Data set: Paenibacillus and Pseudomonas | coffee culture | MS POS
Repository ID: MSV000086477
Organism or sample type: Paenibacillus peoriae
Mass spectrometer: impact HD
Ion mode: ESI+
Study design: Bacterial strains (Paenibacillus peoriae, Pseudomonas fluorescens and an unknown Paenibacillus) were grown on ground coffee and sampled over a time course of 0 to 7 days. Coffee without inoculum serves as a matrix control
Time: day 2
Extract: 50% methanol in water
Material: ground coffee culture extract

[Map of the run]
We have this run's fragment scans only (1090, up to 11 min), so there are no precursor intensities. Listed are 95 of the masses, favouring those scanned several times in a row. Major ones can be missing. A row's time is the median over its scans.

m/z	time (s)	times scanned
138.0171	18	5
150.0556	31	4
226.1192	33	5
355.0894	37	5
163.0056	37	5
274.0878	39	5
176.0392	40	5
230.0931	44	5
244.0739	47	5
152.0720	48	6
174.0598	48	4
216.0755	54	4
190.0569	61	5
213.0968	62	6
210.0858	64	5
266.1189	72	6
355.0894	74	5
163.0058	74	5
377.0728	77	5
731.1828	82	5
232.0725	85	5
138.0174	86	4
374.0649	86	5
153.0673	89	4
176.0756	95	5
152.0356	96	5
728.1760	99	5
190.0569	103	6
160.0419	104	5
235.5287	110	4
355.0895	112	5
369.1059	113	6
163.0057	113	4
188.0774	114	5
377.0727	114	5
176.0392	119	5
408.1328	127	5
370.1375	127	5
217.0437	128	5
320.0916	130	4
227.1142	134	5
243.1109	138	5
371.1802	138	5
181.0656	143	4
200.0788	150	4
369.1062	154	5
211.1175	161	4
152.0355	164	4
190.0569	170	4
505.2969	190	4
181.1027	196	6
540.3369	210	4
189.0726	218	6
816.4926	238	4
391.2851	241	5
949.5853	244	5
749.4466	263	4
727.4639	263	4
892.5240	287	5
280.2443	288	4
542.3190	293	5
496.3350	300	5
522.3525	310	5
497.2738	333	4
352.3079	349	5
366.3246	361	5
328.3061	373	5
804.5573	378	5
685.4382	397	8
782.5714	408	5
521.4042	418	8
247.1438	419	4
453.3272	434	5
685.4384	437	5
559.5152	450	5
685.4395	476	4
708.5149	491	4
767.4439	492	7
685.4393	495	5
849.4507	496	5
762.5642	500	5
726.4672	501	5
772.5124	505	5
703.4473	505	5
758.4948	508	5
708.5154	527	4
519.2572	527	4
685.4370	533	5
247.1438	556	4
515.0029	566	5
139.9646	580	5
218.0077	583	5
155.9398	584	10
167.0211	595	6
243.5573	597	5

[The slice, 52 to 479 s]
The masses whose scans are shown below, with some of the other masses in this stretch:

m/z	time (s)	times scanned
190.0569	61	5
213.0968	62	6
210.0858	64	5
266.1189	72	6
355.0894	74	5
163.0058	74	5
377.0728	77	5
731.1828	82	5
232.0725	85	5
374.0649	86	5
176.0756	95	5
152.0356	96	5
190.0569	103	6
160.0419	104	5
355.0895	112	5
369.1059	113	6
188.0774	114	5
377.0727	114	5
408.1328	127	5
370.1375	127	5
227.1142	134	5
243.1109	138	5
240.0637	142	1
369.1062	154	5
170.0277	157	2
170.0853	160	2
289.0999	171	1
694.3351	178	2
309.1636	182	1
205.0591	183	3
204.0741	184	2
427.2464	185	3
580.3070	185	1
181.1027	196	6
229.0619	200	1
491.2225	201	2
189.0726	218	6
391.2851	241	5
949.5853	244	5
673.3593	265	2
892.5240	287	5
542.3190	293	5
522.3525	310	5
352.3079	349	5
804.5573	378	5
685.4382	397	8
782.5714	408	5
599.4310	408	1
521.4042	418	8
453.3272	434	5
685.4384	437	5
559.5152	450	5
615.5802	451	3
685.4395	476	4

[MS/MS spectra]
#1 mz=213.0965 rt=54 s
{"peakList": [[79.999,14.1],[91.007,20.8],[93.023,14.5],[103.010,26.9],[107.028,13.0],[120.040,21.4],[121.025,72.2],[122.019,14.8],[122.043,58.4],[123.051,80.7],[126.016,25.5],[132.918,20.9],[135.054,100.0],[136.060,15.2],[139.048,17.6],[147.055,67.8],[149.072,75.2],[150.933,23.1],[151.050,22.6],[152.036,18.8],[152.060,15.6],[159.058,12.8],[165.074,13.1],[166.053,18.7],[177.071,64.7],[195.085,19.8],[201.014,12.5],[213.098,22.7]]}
Mass differences fit H2O to 195.085.

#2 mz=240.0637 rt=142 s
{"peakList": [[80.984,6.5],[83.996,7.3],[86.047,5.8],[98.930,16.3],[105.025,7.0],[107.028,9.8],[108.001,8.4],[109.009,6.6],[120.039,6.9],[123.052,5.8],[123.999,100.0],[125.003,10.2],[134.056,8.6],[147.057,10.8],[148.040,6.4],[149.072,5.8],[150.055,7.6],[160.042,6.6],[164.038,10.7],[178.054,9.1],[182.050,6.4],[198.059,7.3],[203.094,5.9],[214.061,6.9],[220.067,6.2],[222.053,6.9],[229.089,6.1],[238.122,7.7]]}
Formula candidates: C7H15NO6P+, score 0.66.

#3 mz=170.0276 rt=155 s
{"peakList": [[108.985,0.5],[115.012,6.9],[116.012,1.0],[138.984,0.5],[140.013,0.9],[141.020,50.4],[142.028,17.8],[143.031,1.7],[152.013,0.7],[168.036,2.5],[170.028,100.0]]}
Likely calcium adduct ion: CaC9H8N+. Confidence 0.57.

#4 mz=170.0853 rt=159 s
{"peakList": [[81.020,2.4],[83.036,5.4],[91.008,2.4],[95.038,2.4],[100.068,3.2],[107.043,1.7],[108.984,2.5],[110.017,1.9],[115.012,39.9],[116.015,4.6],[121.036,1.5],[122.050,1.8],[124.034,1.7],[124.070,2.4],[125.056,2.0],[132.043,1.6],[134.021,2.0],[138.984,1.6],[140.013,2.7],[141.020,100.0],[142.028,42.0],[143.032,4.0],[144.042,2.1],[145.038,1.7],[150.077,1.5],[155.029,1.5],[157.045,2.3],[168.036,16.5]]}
Likely calcium adduct ion: CaC7H16NO+. Confidence 0.65.

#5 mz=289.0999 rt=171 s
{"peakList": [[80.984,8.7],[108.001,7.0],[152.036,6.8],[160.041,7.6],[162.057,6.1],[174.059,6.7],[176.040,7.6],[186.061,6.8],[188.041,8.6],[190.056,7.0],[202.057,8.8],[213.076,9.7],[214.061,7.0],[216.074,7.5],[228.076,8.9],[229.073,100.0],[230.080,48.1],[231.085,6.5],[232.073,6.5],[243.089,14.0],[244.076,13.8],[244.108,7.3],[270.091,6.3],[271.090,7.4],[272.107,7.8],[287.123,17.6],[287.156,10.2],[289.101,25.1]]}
Formula candidates: C15H14FN2O3+, score 0.27.

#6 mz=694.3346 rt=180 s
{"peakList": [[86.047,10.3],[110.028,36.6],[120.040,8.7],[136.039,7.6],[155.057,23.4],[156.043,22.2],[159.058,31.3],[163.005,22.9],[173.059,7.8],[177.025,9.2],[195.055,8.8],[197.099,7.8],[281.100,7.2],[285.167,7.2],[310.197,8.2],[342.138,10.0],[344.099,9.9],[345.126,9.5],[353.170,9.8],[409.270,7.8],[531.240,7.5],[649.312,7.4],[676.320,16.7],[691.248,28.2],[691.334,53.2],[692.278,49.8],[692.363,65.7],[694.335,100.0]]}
Mass differences fit H2O to 676.320, CH3NO to 649.312.

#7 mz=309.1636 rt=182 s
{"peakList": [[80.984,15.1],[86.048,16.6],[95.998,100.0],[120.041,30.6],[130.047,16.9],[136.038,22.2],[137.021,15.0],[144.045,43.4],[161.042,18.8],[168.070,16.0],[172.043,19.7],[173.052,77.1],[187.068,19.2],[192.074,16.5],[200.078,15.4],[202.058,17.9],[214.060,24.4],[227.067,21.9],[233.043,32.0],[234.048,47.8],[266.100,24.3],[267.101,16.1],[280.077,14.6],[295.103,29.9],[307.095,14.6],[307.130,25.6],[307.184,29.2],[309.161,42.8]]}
Likely calcium adduct ion: CaC10H29N4O2S+. Confidence 0.59.

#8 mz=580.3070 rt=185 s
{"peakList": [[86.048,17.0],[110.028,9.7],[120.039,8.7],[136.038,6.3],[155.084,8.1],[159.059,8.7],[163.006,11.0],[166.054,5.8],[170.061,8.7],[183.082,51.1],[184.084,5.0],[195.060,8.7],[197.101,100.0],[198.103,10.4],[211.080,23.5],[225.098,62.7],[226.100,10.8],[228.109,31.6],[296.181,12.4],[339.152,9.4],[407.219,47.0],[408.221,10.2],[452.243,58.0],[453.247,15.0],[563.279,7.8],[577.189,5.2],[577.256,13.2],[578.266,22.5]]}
Formula candidates: C29H46N3O7S+, score 0.10.

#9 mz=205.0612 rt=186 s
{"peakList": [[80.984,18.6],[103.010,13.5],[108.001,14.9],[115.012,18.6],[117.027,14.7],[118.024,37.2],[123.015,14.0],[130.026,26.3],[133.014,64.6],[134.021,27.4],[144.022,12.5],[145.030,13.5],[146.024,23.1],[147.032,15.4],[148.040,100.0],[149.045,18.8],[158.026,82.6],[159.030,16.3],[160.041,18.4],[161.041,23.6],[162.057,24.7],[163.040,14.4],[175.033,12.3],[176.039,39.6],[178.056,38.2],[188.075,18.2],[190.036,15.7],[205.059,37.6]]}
Ion formula probably C10H9N2O3+. The call may need more than this one scan. Much of the strong signal is not assigned to this ion.

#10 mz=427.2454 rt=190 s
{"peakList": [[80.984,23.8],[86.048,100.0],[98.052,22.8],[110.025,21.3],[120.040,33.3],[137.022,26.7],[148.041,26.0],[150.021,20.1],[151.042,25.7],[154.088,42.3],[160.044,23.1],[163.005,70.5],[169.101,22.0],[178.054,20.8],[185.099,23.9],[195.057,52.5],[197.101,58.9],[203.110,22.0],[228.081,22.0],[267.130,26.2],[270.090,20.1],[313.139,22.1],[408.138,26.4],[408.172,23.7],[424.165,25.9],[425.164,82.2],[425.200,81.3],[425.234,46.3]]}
Small ions: 169.101 C13H13+.

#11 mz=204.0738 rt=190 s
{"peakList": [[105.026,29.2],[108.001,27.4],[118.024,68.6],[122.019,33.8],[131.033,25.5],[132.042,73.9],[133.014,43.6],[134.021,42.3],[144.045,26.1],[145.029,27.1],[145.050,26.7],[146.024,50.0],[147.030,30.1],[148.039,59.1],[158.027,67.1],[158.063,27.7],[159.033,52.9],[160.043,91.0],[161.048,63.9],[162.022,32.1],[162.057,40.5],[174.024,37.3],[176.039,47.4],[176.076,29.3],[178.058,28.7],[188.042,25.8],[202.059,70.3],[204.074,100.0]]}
Likely calcium adduct ion: CaC7H18NOS+. Confidence 0.52.

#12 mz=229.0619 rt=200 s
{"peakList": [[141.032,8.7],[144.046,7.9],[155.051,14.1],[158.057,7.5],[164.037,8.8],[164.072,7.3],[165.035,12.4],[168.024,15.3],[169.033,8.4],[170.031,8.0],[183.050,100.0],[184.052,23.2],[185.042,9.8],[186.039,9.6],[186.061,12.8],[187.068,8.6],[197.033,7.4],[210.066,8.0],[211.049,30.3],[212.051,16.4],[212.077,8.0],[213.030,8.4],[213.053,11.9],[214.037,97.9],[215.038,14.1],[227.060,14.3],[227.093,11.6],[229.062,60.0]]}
Likely formula C12H8N2O3 ([M+H]+, ion C12H9N2O3+).

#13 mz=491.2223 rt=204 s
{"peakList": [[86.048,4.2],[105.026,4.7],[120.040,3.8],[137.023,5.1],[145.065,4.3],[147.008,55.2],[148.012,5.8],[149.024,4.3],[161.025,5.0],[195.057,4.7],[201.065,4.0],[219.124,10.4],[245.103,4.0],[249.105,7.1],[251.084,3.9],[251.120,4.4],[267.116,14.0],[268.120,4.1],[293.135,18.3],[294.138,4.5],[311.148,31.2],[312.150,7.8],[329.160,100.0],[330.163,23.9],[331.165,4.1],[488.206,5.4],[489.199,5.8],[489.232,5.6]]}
Formula candidates: C25H35N2O6S+, score 0.13.

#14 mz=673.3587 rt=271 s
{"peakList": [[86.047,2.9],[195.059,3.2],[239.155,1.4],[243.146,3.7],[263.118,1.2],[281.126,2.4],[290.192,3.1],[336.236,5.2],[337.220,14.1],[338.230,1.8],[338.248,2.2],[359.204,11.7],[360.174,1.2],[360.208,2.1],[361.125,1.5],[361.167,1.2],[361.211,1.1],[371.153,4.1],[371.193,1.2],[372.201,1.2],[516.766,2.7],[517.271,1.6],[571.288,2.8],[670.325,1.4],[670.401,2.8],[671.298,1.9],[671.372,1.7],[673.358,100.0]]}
No annotation.

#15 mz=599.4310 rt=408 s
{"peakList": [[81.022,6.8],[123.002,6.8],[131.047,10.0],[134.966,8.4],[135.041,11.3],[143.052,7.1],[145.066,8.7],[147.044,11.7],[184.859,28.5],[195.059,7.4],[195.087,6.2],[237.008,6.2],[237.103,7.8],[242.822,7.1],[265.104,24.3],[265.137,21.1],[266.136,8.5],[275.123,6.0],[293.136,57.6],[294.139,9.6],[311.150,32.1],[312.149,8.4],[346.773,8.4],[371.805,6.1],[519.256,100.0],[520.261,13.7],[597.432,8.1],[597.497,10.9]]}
Ion formula probably C35H60NaO6+. Much of the strong signal is not assigned to this ion.

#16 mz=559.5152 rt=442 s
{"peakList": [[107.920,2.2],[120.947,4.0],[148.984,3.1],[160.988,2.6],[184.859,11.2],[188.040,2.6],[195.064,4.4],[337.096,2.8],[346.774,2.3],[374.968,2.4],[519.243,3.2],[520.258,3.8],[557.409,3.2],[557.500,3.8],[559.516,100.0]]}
Reads as inorganic or metal-containing ion. This scan alone may not settle the call. Confidence 0.74.

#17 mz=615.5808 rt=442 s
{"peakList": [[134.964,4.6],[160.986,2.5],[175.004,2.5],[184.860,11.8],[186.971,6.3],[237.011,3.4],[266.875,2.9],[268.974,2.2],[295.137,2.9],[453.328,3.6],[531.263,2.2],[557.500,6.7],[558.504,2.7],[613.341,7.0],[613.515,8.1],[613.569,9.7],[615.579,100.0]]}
Reads as inorganic or metal-containing ion. This scan alone may not settle the call. Confidence 0.76.

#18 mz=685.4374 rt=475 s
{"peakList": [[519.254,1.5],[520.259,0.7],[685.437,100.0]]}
Ion formula probably C42H63NaO4P+. This ion alone may not settle the call.

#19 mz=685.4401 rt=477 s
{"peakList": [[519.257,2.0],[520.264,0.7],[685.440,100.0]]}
Ion formula probably C42H63NaO4P+. This ion alone may not settle the call.

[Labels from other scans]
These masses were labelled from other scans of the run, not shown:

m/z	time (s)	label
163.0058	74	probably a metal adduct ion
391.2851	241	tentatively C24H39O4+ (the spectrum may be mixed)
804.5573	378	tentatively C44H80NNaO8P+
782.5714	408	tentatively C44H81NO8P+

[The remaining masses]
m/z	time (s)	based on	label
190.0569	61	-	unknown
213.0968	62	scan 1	unknown
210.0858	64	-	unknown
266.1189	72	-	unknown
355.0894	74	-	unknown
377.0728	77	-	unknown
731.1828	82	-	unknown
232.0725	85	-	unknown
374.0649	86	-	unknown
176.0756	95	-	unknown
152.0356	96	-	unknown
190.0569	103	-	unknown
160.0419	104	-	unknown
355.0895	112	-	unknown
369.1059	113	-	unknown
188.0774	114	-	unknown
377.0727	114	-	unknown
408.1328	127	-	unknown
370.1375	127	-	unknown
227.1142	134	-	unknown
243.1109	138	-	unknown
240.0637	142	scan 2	unknown
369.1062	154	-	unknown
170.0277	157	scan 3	probably a calcium adduct ion
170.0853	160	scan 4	probably a calcium adduct ion
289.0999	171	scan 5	unknown
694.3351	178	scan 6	unknown
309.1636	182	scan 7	probably a calcium adduct ion
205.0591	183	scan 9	tentatively C10H9N2O3+ (the spectrum may be mixed)
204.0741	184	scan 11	probably a calcium adduct ion
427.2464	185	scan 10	unknown
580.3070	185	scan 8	unknown
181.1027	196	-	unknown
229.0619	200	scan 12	probably C12H8N2O3 [M+H]+
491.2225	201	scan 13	unknown
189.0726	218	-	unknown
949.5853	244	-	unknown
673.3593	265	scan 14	unknown
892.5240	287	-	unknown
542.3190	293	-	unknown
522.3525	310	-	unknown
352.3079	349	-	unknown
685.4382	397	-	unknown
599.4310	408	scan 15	tentatively C35H60NaO6+ (the spectrum may be mixed)
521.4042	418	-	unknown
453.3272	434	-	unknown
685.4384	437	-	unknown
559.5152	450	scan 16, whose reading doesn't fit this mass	unknown
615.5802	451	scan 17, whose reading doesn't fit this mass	unknown
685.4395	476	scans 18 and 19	tentatively C42H63NaO4P+